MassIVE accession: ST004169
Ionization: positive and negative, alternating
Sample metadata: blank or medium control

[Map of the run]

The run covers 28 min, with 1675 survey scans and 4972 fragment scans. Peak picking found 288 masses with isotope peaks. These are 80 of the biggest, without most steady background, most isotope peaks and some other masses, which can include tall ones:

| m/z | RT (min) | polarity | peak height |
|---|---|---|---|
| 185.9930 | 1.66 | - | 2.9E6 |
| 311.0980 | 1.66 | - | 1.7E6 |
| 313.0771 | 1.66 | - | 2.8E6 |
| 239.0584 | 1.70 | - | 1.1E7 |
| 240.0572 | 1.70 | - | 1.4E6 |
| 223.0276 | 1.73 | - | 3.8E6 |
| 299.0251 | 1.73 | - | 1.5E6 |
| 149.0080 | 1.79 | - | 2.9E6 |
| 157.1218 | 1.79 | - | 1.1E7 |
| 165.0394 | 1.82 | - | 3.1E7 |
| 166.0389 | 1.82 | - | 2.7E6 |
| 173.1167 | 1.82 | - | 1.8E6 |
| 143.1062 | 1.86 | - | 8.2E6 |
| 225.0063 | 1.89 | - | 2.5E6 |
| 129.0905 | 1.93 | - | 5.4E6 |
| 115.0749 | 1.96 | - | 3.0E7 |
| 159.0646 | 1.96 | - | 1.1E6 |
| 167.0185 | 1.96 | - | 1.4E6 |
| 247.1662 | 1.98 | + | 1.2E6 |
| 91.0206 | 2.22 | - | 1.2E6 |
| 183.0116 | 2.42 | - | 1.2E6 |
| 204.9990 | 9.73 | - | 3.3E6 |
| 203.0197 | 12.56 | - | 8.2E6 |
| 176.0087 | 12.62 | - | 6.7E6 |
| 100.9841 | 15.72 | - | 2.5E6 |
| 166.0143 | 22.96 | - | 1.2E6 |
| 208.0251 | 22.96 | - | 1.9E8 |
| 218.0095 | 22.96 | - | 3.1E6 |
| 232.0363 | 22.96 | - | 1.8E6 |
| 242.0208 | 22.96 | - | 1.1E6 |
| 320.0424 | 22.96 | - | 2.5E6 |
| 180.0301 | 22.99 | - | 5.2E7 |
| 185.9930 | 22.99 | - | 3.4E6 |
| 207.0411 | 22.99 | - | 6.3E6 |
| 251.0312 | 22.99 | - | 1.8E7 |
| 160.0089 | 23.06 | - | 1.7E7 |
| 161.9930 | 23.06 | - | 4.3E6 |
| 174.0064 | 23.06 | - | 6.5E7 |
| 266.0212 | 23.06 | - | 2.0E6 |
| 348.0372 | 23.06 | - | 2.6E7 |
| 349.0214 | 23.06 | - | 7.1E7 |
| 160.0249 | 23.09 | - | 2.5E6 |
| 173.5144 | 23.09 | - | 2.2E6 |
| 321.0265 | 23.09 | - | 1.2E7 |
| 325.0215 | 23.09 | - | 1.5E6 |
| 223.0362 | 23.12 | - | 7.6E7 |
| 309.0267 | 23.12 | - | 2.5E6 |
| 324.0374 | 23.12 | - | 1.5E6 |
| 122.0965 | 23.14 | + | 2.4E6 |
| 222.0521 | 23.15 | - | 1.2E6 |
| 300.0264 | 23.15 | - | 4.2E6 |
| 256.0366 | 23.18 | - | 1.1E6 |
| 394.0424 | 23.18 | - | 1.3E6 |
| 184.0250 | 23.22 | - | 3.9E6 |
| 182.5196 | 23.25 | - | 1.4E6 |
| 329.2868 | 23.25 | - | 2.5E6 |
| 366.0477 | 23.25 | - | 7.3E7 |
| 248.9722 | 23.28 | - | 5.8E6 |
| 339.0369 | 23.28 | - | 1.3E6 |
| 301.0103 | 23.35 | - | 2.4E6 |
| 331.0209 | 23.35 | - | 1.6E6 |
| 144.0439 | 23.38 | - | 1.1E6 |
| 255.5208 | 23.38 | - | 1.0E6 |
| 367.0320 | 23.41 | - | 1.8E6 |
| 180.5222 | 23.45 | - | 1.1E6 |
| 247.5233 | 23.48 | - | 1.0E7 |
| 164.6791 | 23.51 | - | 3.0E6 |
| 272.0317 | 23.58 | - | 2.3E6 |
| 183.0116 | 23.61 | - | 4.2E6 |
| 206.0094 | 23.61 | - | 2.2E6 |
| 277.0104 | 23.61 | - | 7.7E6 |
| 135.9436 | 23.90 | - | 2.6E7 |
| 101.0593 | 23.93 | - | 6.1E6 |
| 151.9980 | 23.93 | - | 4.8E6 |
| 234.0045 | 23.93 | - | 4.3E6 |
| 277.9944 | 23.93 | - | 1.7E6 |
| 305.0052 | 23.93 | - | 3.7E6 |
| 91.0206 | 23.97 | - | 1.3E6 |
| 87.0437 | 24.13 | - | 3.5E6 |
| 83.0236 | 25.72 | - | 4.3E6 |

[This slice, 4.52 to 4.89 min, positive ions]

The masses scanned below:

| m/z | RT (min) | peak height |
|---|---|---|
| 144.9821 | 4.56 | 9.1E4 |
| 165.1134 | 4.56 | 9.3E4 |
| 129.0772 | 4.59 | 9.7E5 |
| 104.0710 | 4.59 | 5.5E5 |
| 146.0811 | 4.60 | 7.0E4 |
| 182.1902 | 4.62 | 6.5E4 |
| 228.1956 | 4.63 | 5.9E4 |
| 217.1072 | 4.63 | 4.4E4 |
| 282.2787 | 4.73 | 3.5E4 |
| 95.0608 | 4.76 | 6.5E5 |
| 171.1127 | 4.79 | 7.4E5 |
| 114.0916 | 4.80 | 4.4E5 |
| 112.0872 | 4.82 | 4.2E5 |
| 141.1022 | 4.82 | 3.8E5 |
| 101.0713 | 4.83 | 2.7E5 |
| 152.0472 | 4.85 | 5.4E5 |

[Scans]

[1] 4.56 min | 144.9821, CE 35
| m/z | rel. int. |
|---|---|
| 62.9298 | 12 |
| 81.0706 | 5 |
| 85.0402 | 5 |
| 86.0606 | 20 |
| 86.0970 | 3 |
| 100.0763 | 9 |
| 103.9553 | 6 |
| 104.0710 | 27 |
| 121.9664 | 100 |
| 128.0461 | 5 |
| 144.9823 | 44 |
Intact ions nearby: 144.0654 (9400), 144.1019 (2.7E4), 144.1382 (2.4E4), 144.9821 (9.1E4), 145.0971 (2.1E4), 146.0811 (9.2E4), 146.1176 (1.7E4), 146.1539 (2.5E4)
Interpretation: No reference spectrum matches. No formula scored well.

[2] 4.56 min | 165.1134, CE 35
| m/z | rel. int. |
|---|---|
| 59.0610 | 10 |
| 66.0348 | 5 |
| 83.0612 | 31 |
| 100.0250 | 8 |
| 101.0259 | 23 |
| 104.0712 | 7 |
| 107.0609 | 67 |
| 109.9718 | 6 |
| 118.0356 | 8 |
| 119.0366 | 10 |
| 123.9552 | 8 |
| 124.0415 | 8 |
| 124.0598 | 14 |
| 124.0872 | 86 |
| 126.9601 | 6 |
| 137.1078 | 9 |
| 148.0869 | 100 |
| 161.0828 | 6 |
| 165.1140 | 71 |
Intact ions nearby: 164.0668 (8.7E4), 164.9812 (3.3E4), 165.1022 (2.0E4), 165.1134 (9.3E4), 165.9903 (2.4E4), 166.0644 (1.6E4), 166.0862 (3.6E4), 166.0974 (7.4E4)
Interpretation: The ion is C8H13N4+. Estimated probability 1.00.
Peak assignments:
- m/z 165.1140 precursor
- m/z 148.0869 C8H10N3+ loss of NH3
- m/z 124.0872 C6H10N3+ loss of C2H3N
- m/z 107.0609 C6H7N2+ loss of C2H6N2
- m/z 83.0612 C4H7N2+ loss of C4H6N2
- m/z 66.0348 C4H4N+ loss of C4H9N3
- m/z 59.0610 C2H7N2+

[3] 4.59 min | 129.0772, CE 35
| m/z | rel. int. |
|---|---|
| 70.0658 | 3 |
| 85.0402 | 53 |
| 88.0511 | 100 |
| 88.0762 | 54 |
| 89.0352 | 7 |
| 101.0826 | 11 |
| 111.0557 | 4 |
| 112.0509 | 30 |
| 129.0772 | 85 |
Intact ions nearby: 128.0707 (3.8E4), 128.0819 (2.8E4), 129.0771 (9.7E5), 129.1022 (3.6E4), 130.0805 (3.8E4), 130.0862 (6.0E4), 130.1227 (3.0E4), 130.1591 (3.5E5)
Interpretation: The ion is C4H9N4O+. Estimated probability 0.96. Likely class: Carboxylic acids and derivatives.
Peak assignments:
- m/z 129.0772 precursor
- m/z 112.0509 C4H6N3O+ loss of NH3
- m/z 85.0402 C3H5N2O+ loss of CH4N2

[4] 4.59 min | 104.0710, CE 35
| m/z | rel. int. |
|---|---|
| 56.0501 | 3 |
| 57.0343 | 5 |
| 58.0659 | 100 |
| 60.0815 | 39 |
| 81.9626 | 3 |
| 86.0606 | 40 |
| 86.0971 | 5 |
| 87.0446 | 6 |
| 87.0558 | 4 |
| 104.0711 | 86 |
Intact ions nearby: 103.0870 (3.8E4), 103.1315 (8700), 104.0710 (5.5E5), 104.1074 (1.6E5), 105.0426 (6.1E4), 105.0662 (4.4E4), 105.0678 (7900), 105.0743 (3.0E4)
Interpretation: The ion is C4H10NO2+. Estimated probability 1.00.
Peak assignments:
- m/z 104.0711 precursor
- m/z 87.0446 C4H7O2+ loss of NH3
- m/z 86.0606 C4H8NO+ loss of H2O
- m/z 60.0815 C3H10N+ loss of CO2
- m/z 58.0659 C3H8N+ loss of CH2O2
- m/z 57.0343 C3H5O+ loss of CH5NO

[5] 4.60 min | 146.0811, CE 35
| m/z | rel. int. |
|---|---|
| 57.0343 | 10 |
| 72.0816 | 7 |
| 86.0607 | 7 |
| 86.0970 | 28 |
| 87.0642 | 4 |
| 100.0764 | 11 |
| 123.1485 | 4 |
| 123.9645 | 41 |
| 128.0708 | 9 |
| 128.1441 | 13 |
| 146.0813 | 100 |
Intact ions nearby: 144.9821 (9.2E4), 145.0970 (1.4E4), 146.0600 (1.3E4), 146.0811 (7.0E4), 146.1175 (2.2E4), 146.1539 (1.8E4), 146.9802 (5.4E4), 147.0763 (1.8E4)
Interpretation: Ion C6H12NO3+, likely [M+H]+ of C6H11NO3; structure open. Estimated probability 0.82.
Peak assignments:
- m/z 146.0813 precursor
- m/z 128.0708 C6H10NO2+ loss of H2O
- m/z 100.0764 C5H10NO+ loss of CH2O2
- m/z 86.0607 C4H8NO+ loss of C2H4O2
- m/z 72.0816 C4H10N+ loss of C2H2O3
- m/z 57.0343 C3H5O+ loss of C3H7NO2
Structure candidates for C6H11NO3 [M+H]+, most likely first:
- N-Propionylalanine, CCC(=O)NC(C)C(=O)O, p=0.10
- not listed, p=0.90

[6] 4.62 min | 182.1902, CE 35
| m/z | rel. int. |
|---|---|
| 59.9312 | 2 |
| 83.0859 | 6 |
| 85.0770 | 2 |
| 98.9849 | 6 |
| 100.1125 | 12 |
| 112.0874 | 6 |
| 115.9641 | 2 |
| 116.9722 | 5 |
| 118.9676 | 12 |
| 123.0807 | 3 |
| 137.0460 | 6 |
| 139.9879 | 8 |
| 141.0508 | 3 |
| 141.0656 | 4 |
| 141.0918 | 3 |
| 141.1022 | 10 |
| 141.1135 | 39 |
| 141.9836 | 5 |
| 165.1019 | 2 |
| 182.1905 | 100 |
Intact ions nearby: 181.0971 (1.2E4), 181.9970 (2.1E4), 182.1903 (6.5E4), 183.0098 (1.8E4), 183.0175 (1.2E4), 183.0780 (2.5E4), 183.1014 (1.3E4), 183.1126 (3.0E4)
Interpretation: Ion formula probably C12H24N+.

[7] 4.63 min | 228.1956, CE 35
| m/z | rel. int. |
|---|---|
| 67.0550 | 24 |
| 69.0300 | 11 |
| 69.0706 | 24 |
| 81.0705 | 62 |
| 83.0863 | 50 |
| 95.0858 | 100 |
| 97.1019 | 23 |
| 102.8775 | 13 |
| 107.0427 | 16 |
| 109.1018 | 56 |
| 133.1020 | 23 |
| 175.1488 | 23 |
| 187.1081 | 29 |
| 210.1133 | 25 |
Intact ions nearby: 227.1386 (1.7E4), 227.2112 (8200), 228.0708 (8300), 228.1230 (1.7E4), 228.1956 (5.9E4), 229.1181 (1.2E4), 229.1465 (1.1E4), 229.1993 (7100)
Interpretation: The ion is C13H26NO2+. Estimated probability 1.00.
Peak assignments:
- m/z 175.1488 C13H19+ loss of 2 H2O + NH3
- m/z 133.1020 C10H13+
- m/z 109.1018 C8H13+
- m/z 97.1019 C7H13+
- m/z 95.0858 C7H11+
- m/z 83.0863 C6H11+
- m/z 81.0705 C6H9+
- m/z 69.0706 C5H9+
- m/z 67.0550 C5H7+

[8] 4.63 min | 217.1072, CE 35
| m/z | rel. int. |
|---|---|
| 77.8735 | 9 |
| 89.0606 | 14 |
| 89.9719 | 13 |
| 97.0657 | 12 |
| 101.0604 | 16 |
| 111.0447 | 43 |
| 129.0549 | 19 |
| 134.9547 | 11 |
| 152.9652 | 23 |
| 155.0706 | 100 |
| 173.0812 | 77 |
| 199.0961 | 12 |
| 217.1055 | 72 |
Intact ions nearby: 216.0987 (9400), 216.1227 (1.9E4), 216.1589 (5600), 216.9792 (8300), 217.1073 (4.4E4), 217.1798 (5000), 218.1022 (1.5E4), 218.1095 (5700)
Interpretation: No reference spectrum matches. No formula scored well. Losses from the precursor: H2O to 199.0961. Fragments with one fitting formula: 89.0606 C4H9O2+.

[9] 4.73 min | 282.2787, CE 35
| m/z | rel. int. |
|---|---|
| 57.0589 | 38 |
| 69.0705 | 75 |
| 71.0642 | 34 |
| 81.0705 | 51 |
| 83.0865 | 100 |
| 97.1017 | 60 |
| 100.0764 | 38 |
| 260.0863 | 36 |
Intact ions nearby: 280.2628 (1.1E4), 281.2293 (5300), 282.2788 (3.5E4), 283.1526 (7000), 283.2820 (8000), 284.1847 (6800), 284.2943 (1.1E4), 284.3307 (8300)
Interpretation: Ion C18H36NO+, likely [M+H]+ of C18H35NO; structure open. Estimated probability 0.74.
Peak assignments:
- m/z 100.0764 C5H10NO+
- m/z 97.1017 C7H13+
- m/z 83.0865 C6H11+
- m/z 81.0705 C6H9+
- m/z 69.0705 C5H9+

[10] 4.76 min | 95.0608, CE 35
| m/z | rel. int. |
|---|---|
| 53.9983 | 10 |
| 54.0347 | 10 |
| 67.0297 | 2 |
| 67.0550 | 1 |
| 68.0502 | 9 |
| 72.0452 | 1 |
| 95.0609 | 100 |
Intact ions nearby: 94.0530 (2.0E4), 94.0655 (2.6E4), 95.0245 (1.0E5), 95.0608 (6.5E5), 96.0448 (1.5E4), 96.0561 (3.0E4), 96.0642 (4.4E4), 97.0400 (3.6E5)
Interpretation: The ion is C5H7N2+. Estimated probability 1.00.
Peak assignments:
- m/z 95.0609 precursor
- m/z 68.0502 C4H6N+ loss of HCN
- m/z 67.0297 C3H3N2+ loss of C2H4
- m/z 54.0347 C3H4N+ loss of C2H3N

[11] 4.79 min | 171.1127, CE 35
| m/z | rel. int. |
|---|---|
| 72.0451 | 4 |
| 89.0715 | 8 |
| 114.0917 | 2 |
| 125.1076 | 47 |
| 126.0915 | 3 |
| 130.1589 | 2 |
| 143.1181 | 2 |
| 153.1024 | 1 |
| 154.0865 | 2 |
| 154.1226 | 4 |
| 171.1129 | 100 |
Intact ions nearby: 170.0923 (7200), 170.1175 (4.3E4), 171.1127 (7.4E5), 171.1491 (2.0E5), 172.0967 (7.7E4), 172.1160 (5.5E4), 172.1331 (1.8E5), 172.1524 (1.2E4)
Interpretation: The ion is C8H15N2O2+. Estimated probability 0.99.
Peak assignments:
- m/z 171.1129 precursor
- m/z 154.0865 C8H12NO2+ loss of NH3
- m/z 126.0915 C7H12NO+ loss of CH3NO
- m/z 125.1076 C7H13N2+ loss of CH2O2
- m/z 89.0715 C3H9N2O+ loss of C5H6O
- m/z 72.0451 C3H6NO+ loss of C5H9NO

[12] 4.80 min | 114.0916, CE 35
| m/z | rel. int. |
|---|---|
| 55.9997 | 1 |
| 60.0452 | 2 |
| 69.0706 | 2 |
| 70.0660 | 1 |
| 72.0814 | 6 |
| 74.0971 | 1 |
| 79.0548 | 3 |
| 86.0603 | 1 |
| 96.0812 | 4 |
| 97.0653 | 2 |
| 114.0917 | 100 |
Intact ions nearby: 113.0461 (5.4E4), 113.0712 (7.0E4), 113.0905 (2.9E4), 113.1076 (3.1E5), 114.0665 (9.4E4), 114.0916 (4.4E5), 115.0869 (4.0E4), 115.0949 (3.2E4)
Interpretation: The ion is C6H12NO+. This ion alone may not settle the call. Estimated probability 0.90.
Peak assignments:
- m/z 114.0917 precursor
- m/z 97.0653 C6H9O+ loss of NH3
- m/z 96.0812 C6H10N+ loss of H2O
- m/z 86.0603 C4H8NO+ loss of C2H4
- m/z 79.0548 C6H7+ loss of H2O + NH3
- m/z 72.0814 C4H10N+ loss of C2H2O
- m/z 70.0660 C4H8N+ loss of C2H4O
- m/z 69.0706 C5H9+ loss of CH3NO
- m/z 60.0452 C2H6NO+ loss of C4H6

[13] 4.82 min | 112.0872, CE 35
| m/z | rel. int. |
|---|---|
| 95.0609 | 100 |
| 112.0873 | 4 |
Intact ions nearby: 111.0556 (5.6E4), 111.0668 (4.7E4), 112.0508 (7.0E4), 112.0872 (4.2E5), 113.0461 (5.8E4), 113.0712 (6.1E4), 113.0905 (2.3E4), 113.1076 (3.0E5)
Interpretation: The ion is C5H10N3+. This ion alone may not settle the call. Estimated probability 0.94.
Peak assignments:
- m/z 112.0873 precursor
- m/z 95.0609 C5H7N2+ loss of NH3

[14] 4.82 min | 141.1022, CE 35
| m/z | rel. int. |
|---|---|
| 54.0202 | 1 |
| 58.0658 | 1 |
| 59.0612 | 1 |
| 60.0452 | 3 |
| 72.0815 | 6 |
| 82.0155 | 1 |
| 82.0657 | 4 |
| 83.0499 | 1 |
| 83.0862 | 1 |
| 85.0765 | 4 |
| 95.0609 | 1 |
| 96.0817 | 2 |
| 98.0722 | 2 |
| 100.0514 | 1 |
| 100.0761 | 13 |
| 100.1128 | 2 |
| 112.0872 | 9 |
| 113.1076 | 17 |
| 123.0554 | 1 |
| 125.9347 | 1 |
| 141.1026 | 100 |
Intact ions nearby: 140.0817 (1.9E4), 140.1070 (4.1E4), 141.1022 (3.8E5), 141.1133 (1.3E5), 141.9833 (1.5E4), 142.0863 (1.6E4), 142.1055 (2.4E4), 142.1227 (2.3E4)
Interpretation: The ion is C7H13N2O+. Estimated probability 0.99.
Peak assignments:
- m/z 141.1026 precursor
- m/z 113.1076 C6H13N2+ loss of CO
- m/z 100.0761 C5H10NO+ loss of C2H3N
- m/z 96.0817 C6H10N+ loss of CH3NO
- m/z 95.0609 C5H7N2+ loss of C2H6O
- m/z 85.0765 C4H9N2+ loss of C3H4O
- m/z 83.0862 C6H11+ loss of CH2N2O
- m/z 83.0499 C5H7O+ loss of C2H6N2
- m/z 82.0657 C5H8N+ loss of C2H5NO
- m/z 72.0815 C4H10N+ loss of C3H3NO
- m/z 60.0452 C2H6NO+ loss of C5H7N
- m/z 59.0612 C2H7N2+ loss of C5H6O
- m/z 58.0658 C3H8N+ loss of C4H5NO

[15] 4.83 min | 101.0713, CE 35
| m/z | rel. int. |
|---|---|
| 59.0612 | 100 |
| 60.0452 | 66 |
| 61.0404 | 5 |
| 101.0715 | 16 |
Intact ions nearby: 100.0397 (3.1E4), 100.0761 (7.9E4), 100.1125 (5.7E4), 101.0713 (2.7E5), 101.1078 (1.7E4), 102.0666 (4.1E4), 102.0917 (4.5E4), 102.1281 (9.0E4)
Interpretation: The ion is C4H9N2O+. Estimated probability 1.00.
Peak assignments:
- m/z 101.0715 precursor
- m/z 60.0452 C2H6NO+ loss of C2H3N
- m/z 59.0612 C2H7N2+ loss of C2H2O

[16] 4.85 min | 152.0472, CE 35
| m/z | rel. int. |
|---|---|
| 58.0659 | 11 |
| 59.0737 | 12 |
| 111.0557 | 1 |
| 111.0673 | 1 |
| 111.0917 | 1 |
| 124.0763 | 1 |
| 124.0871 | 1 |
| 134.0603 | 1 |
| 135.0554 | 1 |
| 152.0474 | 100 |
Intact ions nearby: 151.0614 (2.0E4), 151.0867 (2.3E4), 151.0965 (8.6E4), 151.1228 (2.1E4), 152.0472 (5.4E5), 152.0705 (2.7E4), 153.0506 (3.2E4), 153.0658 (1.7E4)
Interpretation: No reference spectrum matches. Candidate ion formulas, none certain: C4H11NO3P+ 0.24; C5H11ClNO2+ 0.15. Fragments with one fitting formula: 58.0659 C3H8N+.

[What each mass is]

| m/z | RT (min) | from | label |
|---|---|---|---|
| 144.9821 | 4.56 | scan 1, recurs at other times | unassigned (perhaps background, or a peak's tail) |
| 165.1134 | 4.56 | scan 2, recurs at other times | C8H13N4+ (perhaps background, or a peak's tail) |
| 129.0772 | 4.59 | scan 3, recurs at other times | C4H9N4O+ (perhaps background, or a peak's tail) |
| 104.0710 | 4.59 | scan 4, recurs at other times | C4H10NO2+ (perhaps background, or a peak's tail) |
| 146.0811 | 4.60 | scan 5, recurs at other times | probably C6H11NO3 [M+H]+ (perhaps background, or a peak's tail) |
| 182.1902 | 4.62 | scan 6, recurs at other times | tentatively C12H24N+ (perhaps background, or a peak's tail) |
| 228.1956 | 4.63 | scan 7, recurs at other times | C13H26NO2+ (perhaps background, or a peak's tail) |
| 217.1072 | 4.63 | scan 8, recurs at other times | unassigned (perhaps background, or a peak's tail) |
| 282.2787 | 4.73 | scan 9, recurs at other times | probably C18H35NO [M+H]+ (perhaps background, or a peak's tail) |
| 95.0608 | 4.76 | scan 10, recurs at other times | C5H7N2+ (perhaps background, or a peak's tail) |
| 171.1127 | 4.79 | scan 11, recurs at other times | C8H15N2O2+ (perhaps background, or a peak's tail) |
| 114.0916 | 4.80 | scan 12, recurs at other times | probably C6H12NO+ (perhaps background, or a peak's tail) |
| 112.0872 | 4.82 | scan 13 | probably C5H10N3+ |
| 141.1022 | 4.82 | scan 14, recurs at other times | C7H13N2O+ (perhaps background, or a peak's tail) |
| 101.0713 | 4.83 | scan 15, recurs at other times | C4H9N2O+ (perhaps background, or a peak's tail) |
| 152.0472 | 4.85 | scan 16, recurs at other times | unassigned (perhaps background, or a peak's tail) |